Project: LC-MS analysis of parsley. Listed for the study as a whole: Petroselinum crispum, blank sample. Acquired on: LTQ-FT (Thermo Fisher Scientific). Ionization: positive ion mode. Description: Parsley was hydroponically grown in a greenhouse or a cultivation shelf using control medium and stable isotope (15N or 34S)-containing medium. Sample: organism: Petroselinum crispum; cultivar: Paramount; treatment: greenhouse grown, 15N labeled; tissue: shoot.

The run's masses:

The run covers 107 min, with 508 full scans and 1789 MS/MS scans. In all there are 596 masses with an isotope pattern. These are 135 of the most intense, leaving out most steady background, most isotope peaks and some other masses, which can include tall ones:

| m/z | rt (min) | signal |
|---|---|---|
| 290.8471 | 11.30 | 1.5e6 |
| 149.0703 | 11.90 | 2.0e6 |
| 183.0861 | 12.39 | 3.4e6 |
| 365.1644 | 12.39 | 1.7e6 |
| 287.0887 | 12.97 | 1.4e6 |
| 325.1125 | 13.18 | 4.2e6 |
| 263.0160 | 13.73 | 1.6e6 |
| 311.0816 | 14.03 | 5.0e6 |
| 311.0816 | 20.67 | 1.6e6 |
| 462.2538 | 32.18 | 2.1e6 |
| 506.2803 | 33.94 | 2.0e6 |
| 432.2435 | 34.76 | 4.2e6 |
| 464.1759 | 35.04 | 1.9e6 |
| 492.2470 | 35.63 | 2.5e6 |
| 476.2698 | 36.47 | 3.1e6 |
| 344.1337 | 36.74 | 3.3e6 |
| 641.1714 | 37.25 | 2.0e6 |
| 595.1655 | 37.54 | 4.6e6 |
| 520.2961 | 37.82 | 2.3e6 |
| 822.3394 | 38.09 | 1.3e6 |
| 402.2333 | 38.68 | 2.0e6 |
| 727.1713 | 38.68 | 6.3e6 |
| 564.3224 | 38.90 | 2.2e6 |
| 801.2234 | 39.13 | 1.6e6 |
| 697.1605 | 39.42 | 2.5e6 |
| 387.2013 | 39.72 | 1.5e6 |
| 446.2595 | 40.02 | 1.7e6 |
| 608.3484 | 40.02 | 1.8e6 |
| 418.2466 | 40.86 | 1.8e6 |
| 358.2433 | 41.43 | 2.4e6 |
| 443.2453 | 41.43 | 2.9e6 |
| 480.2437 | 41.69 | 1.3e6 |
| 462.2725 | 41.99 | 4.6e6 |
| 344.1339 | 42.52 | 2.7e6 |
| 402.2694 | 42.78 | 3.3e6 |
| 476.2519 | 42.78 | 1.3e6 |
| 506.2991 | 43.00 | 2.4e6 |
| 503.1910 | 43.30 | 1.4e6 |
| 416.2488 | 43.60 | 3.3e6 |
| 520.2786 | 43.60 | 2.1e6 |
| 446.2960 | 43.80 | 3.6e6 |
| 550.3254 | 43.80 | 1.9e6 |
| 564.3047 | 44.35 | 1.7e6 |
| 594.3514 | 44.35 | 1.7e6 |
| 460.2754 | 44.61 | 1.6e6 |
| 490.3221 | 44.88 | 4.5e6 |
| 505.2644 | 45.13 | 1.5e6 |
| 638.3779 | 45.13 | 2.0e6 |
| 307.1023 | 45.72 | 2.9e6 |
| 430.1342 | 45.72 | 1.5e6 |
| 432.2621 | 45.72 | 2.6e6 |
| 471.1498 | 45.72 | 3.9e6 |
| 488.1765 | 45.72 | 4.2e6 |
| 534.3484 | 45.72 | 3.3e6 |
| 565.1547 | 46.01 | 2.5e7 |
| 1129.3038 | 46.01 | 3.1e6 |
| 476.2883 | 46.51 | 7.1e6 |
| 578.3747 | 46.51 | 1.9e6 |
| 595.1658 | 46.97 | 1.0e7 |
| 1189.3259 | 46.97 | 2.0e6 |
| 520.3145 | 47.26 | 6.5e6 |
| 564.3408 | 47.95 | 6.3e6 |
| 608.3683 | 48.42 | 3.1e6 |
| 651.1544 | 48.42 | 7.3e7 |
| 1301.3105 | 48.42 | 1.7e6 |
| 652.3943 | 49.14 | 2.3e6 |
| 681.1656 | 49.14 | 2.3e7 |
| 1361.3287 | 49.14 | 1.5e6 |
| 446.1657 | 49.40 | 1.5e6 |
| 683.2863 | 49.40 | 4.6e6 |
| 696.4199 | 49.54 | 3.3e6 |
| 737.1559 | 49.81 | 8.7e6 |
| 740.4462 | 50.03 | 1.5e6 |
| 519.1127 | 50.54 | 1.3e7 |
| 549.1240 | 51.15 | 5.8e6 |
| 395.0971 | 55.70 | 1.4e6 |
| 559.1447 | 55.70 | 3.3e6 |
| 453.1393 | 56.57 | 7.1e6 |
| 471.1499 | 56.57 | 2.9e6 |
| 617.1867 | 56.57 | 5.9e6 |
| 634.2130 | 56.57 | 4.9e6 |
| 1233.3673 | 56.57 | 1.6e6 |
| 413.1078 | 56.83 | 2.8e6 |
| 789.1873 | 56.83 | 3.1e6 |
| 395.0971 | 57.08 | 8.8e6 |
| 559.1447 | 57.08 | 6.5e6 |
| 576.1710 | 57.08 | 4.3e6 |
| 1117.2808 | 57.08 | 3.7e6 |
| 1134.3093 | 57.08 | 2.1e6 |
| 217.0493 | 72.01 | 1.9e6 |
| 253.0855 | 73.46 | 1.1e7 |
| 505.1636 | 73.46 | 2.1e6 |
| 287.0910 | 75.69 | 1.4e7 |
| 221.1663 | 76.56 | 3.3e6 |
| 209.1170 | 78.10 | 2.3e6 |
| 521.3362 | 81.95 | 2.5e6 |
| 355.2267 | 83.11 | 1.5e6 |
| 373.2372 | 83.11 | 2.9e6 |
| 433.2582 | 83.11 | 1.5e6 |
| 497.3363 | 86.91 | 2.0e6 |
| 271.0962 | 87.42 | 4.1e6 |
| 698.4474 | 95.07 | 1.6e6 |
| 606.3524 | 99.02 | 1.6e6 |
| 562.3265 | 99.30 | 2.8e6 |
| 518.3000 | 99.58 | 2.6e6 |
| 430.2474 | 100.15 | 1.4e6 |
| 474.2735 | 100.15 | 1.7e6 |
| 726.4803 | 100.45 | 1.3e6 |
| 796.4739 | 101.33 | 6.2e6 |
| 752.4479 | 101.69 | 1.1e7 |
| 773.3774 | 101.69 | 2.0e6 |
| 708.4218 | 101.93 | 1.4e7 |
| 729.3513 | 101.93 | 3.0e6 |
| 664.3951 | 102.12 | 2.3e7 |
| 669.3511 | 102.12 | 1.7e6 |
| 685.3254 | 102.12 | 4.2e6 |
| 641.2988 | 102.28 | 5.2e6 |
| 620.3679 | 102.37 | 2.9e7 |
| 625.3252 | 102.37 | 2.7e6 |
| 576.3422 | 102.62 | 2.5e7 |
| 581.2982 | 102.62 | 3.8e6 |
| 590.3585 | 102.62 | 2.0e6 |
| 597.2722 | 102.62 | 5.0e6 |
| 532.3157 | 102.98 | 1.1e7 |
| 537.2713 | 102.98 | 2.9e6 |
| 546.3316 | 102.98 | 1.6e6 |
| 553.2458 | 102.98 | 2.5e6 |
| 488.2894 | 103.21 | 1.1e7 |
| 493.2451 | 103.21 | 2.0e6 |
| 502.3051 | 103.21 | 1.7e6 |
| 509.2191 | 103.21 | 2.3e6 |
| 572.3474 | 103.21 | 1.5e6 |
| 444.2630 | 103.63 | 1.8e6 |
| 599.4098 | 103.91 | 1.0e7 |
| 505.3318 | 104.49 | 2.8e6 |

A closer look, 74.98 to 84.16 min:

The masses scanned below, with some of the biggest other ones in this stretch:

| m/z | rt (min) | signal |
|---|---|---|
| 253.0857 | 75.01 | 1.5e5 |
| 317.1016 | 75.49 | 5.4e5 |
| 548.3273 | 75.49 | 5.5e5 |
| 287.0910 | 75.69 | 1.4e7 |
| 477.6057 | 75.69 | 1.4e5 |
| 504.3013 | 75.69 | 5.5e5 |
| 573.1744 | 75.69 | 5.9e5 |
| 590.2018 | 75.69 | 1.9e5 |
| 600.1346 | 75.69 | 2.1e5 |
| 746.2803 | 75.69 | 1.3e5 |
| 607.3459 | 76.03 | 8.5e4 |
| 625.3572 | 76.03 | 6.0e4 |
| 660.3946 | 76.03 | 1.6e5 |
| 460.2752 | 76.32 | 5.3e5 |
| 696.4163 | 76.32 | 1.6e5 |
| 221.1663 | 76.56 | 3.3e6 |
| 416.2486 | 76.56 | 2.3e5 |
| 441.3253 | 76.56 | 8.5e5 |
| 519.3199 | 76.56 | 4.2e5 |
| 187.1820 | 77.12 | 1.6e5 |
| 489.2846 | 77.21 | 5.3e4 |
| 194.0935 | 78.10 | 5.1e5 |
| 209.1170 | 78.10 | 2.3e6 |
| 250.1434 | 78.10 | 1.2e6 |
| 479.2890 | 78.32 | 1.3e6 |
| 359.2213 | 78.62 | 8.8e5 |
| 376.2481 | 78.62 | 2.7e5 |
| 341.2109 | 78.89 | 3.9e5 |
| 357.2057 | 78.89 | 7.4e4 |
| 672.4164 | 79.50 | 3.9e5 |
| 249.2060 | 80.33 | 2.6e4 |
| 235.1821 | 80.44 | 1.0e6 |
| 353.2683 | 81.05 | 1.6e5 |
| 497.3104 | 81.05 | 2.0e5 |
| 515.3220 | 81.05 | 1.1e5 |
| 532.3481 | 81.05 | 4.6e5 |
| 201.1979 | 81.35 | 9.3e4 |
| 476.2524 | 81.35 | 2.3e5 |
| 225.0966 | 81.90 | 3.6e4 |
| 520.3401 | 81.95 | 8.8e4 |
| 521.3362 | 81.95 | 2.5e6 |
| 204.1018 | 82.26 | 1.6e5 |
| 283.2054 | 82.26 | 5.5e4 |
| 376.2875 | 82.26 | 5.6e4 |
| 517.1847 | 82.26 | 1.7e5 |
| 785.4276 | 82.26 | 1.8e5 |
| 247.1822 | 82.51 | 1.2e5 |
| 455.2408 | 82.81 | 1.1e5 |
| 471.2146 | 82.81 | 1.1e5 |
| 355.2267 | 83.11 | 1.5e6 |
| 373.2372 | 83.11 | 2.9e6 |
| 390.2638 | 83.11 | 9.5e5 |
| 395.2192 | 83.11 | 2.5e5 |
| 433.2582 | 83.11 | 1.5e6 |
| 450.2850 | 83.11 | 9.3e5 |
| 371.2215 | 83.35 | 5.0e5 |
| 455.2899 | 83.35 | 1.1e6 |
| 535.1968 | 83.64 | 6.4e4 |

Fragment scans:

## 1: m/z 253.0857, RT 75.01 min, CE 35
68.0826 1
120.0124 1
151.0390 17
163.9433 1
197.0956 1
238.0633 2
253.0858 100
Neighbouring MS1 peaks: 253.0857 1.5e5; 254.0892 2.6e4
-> Ion formula C16H13O3+; adduct and structure open. (p = 1.00).
Peak formulas, by exact mass:
  151.0390 C8H7O3+
  197.0956 C14H13O+ loss of C2O2
  238.0633 C15H10O3+•
  253.0858 C16H13O3+ precursor

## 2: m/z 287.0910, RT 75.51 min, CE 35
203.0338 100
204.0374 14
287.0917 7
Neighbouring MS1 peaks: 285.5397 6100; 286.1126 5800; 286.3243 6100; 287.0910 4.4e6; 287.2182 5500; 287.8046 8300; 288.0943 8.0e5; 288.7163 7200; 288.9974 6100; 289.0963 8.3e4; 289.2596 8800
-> [M+H]+ of C16H14O5; a weak lead is Pabulenol, C=C(C)C(O)COc1c2ccoc2cc2oc(=O)ccc12 or something close to it. (p = 0.61).
Peak formulas, by exact mass:
  203.0338 C11H7O4+ loss of C5H8O
  287.0917 C16H15O5+ precursor

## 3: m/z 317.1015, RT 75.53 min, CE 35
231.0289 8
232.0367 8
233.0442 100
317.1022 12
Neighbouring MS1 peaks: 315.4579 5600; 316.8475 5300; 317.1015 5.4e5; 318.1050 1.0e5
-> Ion formula C17H17O6+; adduct and structure open. (p = 1.00). Class: Coumarins and derivatives.
Peak formulas, by exact mass:
  231.0289 C12H7O5+ loss of C5H10O
  233.0442 C12H9O5+ loss of C5H8O
  317.1022 C17H17O6+ precursor

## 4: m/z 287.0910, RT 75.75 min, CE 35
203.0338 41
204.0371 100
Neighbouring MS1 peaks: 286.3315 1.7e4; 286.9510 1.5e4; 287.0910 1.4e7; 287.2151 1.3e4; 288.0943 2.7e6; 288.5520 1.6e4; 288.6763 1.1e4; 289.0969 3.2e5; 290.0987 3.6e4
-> Ion formula C16H15O5+; adduct and structure open. This scan alone may not settle the call. Much of the strong signal is not assigned to this ion.

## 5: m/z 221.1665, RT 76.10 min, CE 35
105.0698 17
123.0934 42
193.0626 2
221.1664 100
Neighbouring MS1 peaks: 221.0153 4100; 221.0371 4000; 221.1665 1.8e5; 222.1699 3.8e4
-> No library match. Ranked ion formulas (unconfirmed): C11H26O2P+ 0.17.

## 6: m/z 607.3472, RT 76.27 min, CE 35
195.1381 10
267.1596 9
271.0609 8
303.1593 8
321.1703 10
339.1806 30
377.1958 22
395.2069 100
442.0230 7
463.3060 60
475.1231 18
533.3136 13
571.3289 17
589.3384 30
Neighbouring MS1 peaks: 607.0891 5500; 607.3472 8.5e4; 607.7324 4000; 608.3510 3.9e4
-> The ion is best explained as C33H51O10+.
Peak formulas, by exact mass:
  195.1381 C12H19O2+
  267.1596 C15H23O4+
  271.0609 C15H11O5+
  303.1593 C18H23O4+
  321.1703 C18H25O5+
  339.1806 C18H27O6+
  377.1958 C21H29O6+
  395.2069 C21H31O7+
  463.3060 C27H43O6+
  571.3289 C33H47O8+ loss of 2 H2O
  589.3384 C33H49O9+ loss of H2O

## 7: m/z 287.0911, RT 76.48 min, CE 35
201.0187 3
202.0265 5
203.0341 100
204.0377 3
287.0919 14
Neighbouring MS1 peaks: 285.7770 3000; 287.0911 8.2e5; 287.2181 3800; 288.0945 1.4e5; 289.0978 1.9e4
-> [M+H]+ of C16H14O5; a weak lead is Pabulenol, C=C(C)C(O)COc1c2ccoc2cc2oc(=O)ccc12 or something close to it. (p = 0.61).
Peak formulas, by exact mass:
  203.0341 C11H7O4+ loss of C5H8O
  287.0919 C16H15O5+ precursor

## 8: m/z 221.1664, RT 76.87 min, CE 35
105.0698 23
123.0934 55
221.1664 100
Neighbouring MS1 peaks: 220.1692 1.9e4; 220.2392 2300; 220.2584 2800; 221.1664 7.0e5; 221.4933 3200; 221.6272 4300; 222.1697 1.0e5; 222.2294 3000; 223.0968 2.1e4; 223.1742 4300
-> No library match. Ranked ion formulas (unconfirmed): C11H26O2P+ 0.18.

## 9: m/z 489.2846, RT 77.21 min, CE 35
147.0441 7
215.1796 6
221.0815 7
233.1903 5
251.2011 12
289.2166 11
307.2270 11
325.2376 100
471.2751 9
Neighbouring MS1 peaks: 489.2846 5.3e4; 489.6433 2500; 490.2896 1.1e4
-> Ion formula probably C28H41O7+. (p = 0.73).
Peak formulas, by exact mass:
  147.0441 C9H7O2+
  215.1796 C16H23+
  221.0815 C12H13O4+
  233.1903 C16H25O+
  251.2011 C16H27O2+
  289.2166 C19H29O2+
  307.2270 C19H31O3+
  325.2376 C19H33O4+
  471.2751 C28H39O6+ loss of H2O

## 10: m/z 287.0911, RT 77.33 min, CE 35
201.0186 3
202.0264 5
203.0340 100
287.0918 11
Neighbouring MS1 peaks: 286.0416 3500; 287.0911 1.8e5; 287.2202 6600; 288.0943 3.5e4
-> [M+H]+ of C16H14O5; a weak lead is Pabulenol, C=C(C)C(O)COc1c2ccoc2cc2oc(=O)ccc12 or something close to it. (p = 0.61).
Peak formulas, by exact mass:
  203.0340 C11H7O4+ loss of C5H8O
  287.0918 C16H15O5+ precursor

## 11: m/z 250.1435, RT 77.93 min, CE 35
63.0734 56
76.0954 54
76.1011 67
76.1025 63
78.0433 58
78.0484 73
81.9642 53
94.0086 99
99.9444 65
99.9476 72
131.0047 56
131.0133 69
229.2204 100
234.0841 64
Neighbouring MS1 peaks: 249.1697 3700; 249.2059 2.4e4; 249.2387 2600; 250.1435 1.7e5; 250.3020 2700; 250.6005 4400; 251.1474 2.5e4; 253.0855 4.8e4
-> Ion formula probably C14H20NO3+. Much of the strong signal is not assigned to this ion.

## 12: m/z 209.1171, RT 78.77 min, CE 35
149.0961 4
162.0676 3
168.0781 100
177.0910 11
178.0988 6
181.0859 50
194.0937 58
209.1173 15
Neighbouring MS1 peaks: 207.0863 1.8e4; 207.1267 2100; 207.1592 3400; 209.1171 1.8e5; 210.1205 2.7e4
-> Ion formula C12H17O3+; adduct and structure open. (p = 1.00).
Peak formulas, by exact mass:
  149.0961 C10H13O+ loss of C2H4O2
  168.0781 C9H12O3+•
  177.0910 C11H13O2+ loss of CH4O
  181.0859 C10H13O3+ loss of C2H4
  194.0937 C11H14O3+•
  209.1173 C12H17O3+ precursor

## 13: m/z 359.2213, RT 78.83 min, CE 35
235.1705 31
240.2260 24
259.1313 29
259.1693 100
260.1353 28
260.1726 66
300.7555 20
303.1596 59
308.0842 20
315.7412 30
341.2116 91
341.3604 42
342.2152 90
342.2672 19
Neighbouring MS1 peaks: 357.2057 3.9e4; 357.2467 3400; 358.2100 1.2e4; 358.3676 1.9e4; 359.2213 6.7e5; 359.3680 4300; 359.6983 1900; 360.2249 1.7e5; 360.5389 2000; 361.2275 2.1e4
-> Ion formula C22H31O4+; adduct and structure open. Much of the strong signal is not assigned to this ion.

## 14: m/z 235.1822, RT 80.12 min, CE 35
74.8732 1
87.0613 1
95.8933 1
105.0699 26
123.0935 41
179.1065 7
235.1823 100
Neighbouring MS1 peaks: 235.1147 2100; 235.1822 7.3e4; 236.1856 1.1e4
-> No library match. Ranked ion formulas (unconfirmed): C12H28O2P+ 0.21.

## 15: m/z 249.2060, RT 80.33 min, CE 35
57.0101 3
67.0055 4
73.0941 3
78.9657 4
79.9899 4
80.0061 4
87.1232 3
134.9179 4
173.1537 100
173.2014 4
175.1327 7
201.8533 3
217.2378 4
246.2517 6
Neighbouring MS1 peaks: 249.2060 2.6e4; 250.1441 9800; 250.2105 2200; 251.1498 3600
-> Ion formula probably C13H29O4+. This scan alone may not settle the call. (p = 0.70).
Peak formulas, by exact mass:
  173.1537 C10H21O2+ loss of C3H8O2
  175.1327 C9H19O3+ loss of C4H10O

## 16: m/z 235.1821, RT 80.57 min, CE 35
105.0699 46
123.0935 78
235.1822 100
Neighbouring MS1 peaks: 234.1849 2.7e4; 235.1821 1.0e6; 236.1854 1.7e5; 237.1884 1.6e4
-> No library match. Ranked ion formulas (unconfirmed): C12H28O2P+ 0.16.

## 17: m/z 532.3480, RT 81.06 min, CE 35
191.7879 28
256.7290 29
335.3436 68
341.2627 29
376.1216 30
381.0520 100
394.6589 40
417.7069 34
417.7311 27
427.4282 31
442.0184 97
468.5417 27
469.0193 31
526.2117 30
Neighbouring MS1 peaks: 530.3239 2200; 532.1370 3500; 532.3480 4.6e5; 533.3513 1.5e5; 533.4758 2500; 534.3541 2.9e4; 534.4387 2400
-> Ion formula probably C27H50NO9+. This scan alone may not settle the call. Much of the strong signal is not assigned to this ion.

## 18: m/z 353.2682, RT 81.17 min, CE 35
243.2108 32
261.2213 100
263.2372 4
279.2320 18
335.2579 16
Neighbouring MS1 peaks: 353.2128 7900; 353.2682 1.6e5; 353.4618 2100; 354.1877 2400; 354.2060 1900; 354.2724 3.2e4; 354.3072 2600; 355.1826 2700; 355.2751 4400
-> Ion formula C21H37O4+; adduct and structure open. (p = 0.99).
Peak formulas, by exact mass:
  243.2108 C18H27+
  261.2213 C18H29O+ loss of C3H8O3
  279.2320 C18H31O2+ loss of C3H6O2
  335.2579 C21H35O3+ loss of H2O

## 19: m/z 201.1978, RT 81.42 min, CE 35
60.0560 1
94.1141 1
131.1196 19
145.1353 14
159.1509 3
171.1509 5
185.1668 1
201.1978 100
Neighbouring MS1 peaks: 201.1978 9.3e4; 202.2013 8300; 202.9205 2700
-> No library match. No confident formula. Mass differences fit C3H6 to 159.1509, C4H8 to 145.1353.

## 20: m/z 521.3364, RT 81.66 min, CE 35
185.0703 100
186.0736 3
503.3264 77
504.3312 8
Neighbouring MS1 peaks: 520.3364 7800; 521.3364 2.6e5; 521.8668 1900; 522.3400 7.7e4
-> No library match. Ranked ion formulas (unconfirmed): C25H50N2O7P+ 0.09. Mass differences fit H2O to 503.3264.

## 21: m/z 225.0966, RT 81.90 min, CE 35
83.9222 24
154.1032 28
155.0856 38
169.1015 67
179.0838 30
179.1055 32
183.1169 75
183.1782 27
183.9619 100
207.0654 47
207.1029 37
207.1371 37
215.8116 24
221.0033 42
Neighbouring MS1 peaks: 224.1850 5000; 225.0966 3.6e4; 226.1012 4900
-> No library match. No confident formula.

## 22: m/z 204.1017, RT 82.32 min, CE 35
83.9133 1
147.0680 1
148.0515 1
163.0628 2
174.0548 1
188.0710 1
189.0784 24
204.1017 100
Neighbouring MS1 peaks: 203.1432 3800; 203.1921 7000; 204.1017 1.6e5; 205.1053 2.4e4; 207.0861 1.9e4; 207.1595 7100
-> Ion formula C12H14NO2+; adduct and structure open. (p = 0.98).
Peak formulas, by exact mass:
  174.0548 C10H8NO2+ loss of C2H6
  188.0710 C11H10NO2+ loss of CH4
  189.0784 C11H11NO2+•
  204.1017 C12H14NO2+ precursor

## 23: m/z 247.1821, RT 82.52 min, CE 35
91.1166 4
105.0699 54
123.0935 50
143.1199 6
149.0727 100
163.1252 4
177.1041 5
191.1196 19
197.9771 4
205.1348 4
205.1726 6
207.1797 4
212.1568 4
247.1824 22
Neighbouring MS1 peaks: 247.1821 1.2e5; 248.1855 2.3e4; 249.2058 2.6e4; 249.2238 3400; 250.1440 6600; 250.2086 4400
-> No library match. Ranked ion formulas (unconfirmed): C13H28O2P+ 0.71. The first would be C13H27O2P as [M+H]+. Assuming C13H28O2P+: peaks explained: 191.1196 C9H20O2P+, 177.1041 C8H18O2P+, 149.0727 C6H14O2P+. Mass differences fit C4H8 to 191.1196.

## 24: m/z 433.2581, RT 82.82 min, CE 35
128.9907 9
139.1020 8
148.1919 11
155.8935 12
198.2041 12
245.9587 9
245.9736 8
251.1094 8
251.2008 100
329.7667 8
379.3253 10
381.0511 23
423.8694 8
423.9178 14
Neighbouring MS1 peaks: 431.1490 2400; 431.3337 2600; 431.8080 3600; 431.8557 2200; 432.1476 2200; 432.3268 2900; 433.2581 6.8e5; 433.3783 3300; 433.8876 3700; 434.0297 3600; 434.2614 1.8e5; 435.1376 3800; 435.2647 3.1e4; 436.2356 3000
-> Ion formula probably C25H37O6+. (p = 0.59).
Peak formulas, by exact mass:
  251.2008 C16H27O2+

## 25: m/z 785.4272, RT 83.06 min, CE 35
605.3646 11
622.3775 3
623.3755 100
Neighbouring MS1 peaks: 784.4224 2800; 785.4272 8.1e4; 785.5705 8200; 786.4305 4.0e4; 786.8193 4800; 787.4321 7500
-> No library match. No confident formula. Mass differences fit C6H10O5 to 623.3755, C6H12O6 to 605.3646.

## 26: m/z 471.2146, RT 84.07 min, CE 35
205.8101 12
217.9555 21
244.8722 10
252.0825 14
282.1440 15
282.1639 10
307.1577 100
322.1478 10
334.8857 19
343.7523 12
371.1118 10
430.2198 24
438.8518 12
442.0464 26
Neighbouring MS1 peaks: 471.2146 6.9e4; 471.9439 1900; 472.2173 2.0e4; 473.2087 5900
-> Ion formula probably C25H36KO6+. This ion alone may not settle the call. Much of the strong signal is not assigned to this ion.

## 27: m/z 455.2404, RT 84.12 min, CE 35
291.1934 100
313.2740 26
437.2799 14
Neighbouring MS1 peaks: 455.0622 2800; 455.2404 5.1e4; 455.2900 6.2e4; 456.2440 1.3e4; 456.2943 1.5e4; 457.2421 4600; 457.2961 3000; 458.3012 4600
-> Ion formula probably C25H36NaO6+. (p = 0.89) The spectrum may be mixed.
Peak formulas, by exact mass:
  291.1934 C16H28NaO3+

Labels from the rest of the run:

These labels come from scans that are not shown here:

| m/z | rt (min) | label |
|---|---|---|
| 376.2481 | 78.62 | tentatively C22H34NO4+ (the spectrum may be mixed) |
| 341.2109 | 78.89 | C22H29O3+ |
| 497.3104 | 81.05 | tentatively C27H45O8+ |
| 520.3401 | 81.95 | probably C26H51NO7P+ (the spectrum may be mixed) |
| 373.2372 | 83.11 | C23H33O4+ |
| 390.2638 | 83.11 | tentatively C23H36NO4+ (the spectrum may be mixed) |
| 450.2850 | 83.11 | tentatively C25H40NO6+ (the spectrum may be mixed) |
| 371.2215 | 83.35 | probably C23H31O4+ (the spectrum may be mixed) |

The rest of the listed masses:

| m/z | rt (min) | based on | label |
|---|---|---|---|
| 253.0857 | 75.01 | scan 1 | C16H13O3+ |
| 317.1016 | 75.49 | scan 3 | C17H17O6+ |
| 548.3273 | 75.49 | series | likely an ethoxylated polymer, one of a series with steps of C2H4O |
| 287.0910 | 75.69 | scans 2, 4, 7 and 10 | tentatively Pabulenol or an isomer, C16H14O5 [M+H]+ |
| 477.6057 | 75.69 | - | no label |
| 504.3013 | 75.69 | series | likely an ethoxylated polymer, one of a series with steps of C2H4O |
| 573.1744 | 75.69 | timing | probably [2M+H]+ of the molecule that gives 287.0910 (tentatively Pabulenol or an isomer) |
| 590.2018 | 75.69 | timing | probably [2M+NH4]+ of the molecule that gives 287.0910 (tentatively Pabulenol or an isomer) |
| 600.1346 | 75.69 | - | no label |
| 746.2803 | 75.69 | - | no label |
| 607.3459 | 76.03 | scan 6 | C33H51O10+ |
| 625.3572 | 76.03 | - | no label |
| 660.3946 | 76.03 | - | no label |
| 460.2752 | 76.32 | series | likely an ethoxylated polymer, one of a series with steps of C2H4O |
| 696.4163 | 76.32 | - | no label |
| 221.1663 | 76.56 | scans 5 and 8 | no label |
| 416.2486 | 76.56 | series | likely an ethoxylated polymer, one of a series with steps of C2H4O |
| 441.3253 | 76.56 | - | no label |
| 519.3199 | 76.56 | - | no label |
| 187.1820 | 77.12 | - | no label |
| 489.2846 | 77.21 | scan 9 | tentatively C28H41O7+ |
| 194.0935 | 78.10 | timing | probably an in-source fragment of the molecule that gives 209.1170 (C12H17O3+) |
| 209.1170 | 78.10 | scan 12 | C12H17O3+ |
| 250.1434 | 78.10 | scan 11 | tentatively C14H20NO3+ (the spectrum may be mixed) |
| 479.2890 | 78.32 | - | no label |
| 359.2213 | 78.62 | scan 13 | probably C22H31O4+ (the spectrum may be mixed) |
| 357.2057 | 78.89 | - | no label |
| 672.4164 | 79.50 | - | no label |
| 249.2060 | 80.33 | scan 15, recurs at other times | tentatively C13H29O4+ (perhaps background, or a peak's tail) |
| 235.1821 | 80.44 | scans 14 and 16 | no label |
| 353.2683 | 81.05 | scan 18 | C21H37O4+ |
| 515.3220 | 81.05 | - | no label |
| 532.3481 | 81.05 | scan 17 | tentatively C27H50NO9+ (the spectrum may be mixed) |
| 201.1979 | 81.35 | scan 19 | no label |
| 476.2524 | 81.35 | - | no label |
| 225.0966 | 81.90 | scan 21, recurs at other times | no label (perhaps background, or a peak's tail) |
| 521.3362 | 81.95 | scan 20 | no label |
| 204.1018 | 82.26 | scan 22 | C12H14NO2+ |
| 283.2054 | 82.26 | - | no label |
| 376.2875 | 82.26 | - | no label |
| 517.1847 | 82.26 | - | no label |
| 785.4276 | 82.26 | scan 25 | no label |
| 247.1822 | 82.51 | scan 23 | no label |
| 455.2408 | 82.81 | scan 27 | tentatively C25H36NaO6+ (the spectrum may be mixed) |
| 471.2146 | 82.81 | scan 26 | tentatively C25H36KO6+ (the spectrum may be mixed) |
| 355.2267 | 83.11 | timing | probably [M+H-H2O]+ of the molecule that gives 373.2372 (C23H32O4) |
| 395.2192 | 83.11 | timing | probably [M+Na]+ of the molecule that gives 373.2372 (C23H32O4) |
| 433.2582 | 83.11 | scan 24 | tentatively C25H37O6+ |
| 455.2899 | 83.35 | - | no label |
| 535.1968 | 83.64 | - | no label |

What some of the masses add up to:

- At 75.69 min, 3 masses probably come from one molecule, tentatively Pabulenol or an isomer (C16H14O5): 287.0910 [M+H]+, 573.1744 [2M+H]+ and 590.2018 [2M+NH4]+.
- At 83.11 min, 3 masses probably come from one molecule, C23H32O4: 373.2372 [M+H]+, 395.2192 [M+Na]+ and 355.2267 [M+H-H2O]+.